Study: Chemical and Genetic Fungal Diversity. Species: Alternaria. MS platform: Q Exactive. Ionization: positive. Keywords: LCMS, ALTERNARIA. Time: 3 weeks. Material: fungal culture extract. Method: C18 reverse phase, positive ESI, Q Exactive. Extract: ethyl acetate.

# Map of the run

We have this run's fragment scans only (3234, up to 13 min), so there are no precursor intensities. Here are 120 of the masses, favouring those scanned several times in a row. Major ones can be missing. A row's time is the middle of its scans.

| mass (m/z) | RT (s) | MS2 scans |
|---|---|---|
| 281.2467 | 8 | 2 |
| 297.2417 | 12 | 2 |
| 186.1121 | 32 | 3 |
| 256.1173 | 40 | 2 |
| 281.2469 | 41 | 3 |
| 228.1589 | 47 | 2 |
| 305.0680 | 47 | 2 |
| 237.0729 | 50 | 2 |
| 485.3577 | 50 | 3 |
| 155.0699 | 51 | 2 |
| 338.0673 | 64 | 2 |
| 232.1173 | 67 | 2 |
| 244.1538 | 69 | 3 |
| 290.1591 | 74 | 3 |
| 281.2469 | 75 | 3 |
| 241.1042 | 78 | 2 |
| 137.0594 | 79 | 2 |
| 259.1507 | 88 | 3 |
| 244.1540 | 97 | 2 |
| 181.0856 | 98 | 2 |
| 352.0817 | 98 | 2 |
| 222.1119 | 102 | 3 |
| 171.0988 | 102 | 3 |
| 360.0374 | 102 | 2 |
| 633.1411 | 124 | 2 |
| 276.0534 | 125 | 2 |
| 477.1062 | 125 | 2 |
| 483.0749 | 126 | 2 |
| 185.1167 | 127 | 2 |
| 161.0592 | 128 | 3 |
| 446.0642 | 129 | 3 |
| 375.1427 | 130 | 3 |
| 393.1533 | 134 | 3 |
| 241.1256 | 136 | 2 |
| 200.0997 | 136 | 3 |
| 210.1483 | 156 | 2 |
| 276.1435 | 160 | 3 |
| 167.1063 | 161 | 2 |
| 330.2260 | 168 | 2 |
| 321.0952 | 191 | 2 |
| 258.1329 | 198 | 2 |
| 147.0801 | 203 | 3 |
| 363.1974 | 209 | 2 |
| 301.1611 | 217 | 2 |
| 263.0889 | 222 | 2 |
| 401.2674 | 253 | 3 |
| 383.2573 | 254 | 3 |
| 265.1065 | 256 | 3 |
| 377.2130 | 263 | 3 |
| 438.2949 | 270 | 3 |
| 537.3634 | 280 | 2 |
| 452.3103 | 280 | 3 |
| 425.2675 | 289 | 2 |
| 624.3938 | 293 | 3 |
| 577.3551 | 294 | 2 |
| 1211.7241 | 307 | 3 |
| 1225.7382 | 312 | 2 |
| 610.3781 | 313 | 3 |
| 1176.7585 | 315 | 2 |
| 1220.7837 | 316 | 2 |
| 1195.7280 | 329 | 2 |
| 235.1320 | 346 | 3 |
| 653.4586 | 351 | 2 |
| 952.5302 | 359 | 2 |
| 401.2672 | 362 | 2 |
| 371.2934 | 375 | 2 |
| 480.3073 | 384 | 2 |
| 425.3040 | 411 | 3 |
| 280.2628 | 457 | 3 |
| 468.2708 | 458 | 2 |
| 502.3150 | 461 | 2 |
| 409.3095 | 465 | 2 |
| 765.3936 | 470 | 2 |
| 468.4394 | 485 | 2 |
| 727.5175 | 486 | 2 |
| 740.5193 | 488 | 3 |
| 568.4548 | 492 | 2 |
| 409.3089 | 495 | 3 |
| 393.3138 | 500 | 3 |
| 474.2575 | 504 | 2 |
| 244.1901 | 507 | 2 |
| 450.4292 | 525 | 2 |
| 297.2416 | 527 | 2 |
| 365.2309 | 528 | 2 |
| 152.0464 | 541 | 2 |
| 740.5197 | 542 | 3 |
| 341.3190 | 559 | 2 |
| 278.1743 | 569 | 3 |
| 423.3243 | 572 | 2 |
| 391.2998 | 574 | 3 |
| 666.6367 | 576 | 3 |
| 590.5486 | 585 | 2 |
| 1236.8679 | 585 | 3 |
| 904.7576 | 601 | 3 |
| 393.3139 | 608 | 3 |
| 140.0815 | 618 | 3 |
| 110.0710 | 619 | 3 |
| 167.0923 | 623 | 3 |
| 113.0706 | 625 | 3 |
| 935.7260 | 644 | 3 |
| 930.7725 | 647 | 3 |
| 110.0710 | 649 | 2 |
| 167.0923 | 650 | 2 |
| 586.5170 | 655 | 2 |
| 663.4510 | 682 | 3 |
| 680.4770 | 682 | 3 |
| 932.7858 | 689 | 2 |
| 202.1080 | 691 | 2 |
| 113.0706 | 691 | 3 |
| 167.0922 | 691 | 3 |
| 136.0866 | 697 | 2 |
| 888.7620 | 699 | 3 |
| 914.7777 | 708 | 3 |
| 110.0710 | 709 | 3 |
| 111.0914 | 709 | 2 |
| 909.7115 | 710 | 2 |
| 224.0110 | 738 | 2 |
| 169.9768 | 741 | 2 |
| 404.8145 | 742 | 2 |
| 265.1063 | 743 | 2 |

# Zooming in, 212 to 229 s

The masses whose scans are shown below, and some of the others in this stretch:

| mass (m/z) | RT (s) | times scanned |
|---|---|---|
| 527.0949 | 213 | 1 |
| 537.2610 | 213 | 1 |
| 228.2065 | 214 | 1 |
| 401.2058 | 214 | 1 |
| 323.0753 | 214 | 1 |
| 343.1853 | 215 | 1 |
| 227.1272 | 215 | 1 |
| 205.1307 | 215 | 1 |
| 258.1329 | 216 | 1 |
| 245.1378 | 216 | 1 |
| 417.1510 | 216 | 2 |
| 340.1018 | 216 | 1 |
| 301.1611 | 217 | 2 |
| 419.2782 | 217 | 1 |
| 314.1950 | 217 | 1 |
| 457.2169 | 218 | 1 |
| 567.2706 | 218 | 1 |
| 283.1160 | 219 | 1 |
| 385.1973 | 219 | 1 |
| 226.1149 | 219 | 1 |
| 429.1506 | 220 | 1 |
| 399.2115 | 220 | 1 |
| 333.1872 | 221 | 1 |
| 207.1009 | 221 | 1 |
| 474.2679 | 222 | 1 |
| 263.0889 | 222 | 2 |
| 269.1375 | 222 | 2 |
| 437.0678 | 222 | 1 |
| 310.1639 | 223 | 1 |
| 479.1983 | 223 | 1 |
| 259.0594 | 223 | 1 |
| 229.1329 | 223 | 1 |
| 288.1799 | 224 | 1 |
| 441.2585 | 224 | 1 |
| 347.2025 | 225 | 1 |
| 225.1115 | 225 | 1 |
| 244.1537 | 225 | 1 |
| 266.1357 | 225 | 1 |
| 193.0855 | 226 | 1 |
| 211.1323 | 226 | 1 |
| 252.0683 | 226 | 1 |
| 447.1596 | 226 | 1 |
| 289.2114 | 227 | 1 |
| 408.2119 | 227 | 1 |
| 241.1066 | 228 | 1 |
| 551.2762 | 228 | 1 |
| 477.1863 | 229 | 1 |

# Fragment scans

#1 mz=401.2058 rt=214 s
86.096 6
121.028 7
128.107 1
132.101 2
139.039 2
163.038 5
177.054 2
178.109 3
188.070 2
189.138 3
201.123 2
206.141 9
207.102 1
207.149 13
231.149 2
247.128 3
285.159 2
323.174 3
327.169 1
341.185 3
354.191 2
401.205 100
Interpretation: Ion C22H29N2O5+, likely [M+H]+ of C22H28N2O5; structure open. (p = 0.89)

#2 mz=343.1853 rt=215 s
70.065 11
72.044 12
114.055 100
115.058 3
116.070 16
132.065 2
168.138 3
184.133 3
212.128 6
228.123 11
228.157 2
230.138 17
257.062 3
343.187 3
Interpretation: Ion C16H27N2O6+, likely [M+H]+ of C16H26N2O6; structure open. (p = 0.98)

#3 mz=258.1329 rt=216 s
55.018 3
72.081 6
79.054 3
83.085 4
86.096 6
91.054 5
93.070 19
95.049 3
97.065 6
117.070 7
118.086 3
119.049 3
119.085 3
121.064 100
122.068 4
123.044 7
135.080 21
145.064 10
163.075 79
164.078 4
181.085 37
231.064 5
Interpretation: Assigned ions: 181.085 C10H13O3+, 163.075 C10H11O2+, 121.064 C8H9O+. Ion C12H20NO5+, likely [M+NH4]+ of C12H16O5; structure open. (p = 0.98)

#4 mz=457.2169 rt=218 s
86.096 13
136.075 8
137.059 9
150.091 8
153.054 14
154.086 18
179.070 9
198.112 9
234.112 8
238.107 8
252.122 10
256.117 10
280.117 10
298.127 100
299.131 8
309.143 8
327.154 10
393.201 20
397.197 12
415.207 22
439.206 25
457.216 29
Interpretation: Fragment formulas: 439.206 C21H31N2O8+, 415.207 C19H31N2O8+, 393.201 C20H29N2O6+, 298.127 C14H20NO6+, 154.086 C8H12NO2+, 153.054 C8H9O3+. Ion C21H33N2O9+, likely [M+H]+ of C21H32N2O9; structure open. (p = 0.94)

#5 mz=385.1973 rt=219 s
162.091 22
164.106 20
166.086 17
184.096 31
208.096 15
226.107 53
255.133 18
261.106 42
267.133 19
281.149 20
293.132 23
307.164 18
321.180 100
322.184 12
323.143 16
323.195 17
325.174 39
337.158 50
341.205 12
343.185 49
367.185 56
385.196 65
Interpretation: Ion formula probably C18H29N2O7+. A better scan would help confirm this. (p = 0.68)

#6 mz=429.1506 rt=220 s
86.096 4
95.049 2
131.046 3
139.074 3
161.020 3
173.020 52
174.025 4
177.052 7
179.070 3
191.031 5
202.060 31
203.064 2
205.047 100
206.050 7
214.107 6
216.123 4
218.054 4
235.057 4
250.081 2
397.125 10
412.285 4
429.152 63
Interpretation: Assigned ions: 397.125 C20H22NaO7+, 205.047 C9H10NaO4+, 177.052 C8H10NaO3+, 173.020 C8H6NaO3+. Ion C21H26NaO8+, likely [M+Na]+ of C21H26O8; structure open. (p = 0.99)

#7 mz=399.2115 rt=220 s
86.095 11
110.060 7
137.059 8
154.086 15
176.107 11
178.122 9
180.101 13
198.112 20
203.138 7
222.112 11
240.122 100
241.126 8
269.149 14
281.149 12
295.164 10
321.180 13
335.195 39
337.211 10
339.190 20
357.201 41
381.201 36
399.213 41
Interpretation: Ion C19H31N2O7+, likely [M+H]+ of C19H30N2O7; structure open. (p = 0.89)

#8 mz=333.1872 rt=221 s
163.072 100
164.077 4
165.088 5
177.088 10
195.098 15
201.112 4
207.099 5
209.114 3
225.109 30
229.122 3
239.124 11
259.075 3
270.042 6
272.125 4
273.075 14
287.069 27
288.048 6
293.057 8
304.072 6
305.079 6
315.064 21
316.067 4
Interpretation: Tentatively COCNc1nc(N(CO)COC)nc(N(COC)COC)n1 or a related isomer (C12H24N6O5, [M+H]+). (p = 0.50)

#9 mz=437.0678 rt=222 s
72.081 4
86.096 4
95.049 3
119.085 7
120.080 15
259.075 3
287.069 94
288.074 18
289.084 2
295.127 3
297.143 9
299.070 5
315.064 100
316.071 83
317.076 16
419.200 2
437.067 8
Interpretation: By mass alone: 120.080 C8H10N+, 119.085 C9H11+. Tentative formulas, best first: C15H21N2O9S2+ 0.12. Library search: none.

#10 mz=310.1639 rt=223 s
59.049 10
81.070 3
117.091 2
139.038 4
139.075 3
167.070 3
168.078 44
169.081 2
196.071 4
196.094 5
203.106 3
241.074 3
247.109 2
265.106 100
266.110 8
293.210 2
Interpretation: Precursor loses C2H7N to 265.106. Peaks explained: 265.106 C14H17O5+, 59.049 C3H7O+. Ion C16H24NO5+, likely [M+NH4]+ of C16H20O5; structure open. (p = 0.84)

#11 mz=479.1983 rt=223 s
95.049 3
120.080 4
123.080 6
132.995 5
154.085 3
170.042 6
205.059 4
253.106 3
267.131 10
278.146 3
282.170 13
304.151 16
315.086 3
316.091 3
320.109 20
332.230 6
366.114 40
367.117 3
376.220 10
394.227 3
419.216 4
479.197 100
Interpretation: Comes out with scan 4, and together they fit one molecule, C21H32N2O9, as [M+H]+ there and [M+Na]+ here. That would make the ion C21H32N2NaO9+.

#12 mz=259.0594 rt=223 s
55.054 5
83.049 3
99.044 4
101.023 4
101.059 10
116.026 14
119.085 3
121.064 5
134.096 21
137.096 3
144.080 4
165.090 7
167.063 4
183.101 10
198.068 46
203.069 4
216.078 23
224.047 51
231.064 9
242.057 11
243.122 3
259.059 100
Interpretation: Composition C14H11O5+; not identified further. (p = 0.99).
Chance of each structure for C14H10O5 [M+H]+:
Cc1c2cc(O)c(=O)cc-2oc2cc(O)c(O)cc12 19%
Biatriosporin D, COc1cc(O)c2c(c1)-c1oc(C)cc1C(=O)C2=O 3%
none of these 78%

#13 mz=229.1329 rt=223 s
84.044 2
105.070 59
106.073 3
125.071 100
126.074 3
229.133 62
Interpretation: Fragment formulas: 125.071 C6H9N2O+, 105.070 C8H9+. Ion C14H17N2O+, likely [M+H]+ of C14H16N2O; structure open. (p = 0.88)

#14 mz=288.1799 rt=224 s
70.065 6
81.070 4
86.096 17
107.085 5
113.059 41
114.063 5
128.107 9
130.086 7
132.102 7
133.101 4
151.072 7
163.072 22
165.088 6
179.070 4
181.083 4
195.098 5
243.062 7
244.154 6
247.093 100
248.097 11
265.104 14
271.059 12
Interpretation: Composition C14H26NO5+; not identified further. A better scan would help confirm this. Much of the strong signal is not assigned to this ion.

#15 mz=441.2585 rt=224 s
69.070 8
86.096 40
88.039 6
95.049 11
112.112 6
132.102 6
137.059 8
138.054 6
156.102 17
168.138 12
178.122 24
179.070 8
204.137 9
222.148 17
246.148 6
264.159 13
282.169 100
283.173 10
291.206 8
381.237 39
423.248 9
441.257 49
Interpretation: Precursor loses C2H4O2 to 381.237. By mass alone: 168.138 C10H18NO+, 156.102 C8H14NO2+, 137.059 C8H9O2+, 95.049 C6H7O+, 86.096 C5H12N+. Possible markers: 86.096 (leucine or isoleucine immonium). Tentative formulas, best first: C22H37N2O7+ 0.87. The first would be C22H36N2O7 as [M+H]+. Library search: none.

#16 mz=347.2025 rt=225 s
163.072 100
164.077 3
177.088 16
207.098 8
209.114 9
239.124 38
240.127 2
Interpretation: Assigned product ions: 177.088 C7H9N6+, 163.072 C6H7N6+. [M+H]+ of C13H26N6O5; best candidate, uncertain: COCNc1nc(N(COC)COC)nc(N(COC)COC)n1. (p = 0.69). Class: Triazines.
Chance of each structure for C13H26N6O5 [M+H]+:
COCNc1nc(N(COC)COC)nc(N(COC)COC)n1 69%
none of these 31%

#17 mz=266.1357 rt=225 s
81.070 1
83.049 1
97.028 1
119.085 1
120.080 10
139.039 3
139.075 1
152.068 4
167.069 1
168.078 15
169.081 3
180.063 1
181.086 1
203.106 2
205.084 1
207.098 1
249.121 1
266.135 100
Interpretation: Ion C12H21NNaO4+, likely [M+Na]+ of C12H21NO4; structure open. This ion alone may not settle the call. (p = 0.80)

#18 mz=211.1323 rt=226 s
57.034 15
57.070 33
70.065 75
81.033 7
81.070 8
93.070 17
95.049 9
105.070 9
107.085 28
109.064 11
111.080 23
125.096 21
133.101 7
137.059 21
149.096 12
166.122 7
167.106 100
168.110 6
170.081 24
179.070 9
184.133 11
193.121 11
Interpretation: Precursor loses H2O to 193.121. By mass alone: 125.096 C8H13O+, 111.080 C7H11O+, 107.085 C8H11+, 93.070 C7H9+, 57.070 C4H9+. No formula scored well. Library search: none.

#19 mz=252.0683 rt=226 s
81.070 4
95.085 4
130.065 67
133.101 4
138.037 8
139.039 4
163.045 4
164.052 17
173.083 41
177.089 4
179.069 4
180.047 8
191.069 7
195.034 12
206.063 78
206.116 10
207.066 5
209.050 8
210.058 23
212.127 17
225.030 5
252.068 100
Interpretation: Assigned ions: 210.058 C10H12NO2S+, 206.063 C11H12NOS+, 164.052 C9H10NS+, 130.065 C9H8N+. Composition C12H14NO3S+; not identified further. (p = 0.97)

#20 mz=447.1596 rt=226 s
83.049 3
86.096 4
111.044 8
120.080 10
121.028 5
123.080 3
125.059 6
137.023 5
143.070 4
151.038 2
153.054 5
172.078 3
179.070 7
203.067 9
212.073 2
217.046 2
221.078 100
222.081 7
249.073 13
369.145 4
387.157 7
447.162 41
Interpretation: By mass alone: 153.054 C8H9O3+, 125.059 C7H9O2+, 120.080 C8H10N+, 111.044 C6H7O2+. No formula scored well. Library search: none.

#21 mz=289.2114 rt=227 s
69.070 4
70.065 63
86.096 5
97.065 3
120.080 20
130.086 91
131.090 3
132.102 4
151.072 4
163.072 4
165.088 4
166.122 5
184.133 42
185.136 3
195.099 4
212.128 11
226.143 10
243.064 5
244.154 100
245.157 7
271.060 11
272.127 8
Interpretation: Precursor loses C2H7N to 244.154. Ion formula probably C14H29N2O4+. (p = 0.59)

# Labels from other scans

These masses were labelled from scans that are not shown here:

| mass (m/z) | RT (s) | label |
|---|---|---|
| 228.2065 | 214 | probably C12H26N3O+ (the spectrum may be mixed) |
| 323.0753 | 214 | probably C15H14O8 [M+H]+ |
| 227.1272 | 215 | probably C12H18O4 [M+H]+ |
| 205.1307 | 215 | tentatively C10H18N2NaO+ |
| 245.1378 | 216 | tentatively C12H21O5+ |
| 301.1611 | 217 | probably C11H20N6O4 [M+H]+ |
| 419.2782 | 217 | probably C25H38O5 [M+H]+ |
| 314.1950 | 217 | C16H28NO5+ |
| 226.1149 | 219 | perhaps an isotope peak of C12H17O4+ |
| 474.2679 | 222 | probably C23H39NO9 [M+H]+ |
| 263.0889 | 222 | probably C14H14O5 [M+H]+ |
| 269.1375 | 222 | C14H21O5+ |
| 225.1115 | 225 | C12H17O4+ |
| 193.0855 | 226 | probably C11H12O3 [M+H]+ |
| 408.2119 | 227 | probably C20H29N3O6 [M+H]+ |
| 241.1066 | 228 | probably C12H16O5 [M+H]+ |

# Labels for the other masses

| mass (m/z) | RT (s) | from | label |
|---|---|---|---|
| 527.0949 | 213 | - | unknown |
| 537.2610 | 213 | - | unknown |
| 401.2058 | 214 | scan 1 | probably C22H28N2O5 [M+H]+ |
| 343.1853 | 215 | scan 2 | probably C16H26N2O6 [M+H]+ |
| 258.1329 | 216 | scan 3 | probably C12H16O5 [M+NH4]+ |
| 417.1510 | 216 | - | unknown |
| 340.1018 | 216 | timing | probably [M+NH4]+ of the molecule that gives 323.0753 (C15H14O8) |
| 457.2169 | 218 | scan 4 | probably C21H32N2O9 [M+H]+ |
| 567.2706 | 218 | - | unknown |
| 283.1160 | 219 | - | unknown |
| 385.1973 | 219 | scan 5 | tentatively C18H29N2O7+ |
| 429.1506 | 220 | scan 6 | probably C21H26O8 [M+Na]+ |
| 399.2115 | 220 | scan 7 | probably C19H30N2O7 [M+H]+ |
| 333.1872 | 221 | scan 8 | tentatively COCNc1nc(N(CO)COC)nc(N(COC)COC)n1 or an isomer, C12H24N6O5 [M+H]+, usually a lab contaminant |
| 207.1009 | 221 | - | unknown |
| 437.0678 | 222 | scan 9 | unknown |
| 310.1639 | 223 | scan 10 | probably C16H20O5 [M+NH4]+ |
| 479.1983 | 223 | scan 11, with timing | probably [M+Na]+ of the molecule that gives 457.2169 (C21H32N2O9) |
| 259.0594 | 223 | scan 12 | C14H11O5+ |
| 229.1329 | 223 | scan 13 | probably C14H16N2O [M+H]+ |
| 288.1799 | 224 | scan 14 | probably C14H26NO5+ (the spectrum may be mixed) |
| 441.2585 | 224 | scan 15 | unknown |
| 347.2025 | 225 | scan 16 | tentatively COCNc1nc(N(COC)COC)nc(N(COC)COC)n1, C13H26N6O5 [M+H]+, usually a lab contaminant |
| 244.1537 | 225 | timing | probably [M+H]+ of the molecule that gives 266.1357 (C12H21NO4) |
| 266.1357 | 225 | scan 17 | probably C12H21NO4 [M+Na]+ |
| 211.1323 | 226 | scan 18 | unknown |
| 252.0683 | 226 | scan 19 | C12H14NO3S+ |
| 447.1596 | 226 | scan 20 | unknown |
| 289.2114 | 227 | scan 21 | tentatively C14H29N2O4+ |
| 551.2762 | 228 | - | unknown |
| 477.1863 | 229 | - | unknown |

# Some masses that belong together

- At 214 s, 2 masses probably come from one molecule, C15H14O8: 323.0753 [M+H]+ and 340.1018 [M+NH4]+.
- At 218 s, 2 masses probably come from one molecule, C21H32N2O9: 457.2169 [M+H]+ and 479.1983 [M+Na]+.
- At 225 s, 2 masses probably come from one molecule, C12H21NO4: 266.1357 [M+Na]+ and 244.1537 [M+H]+.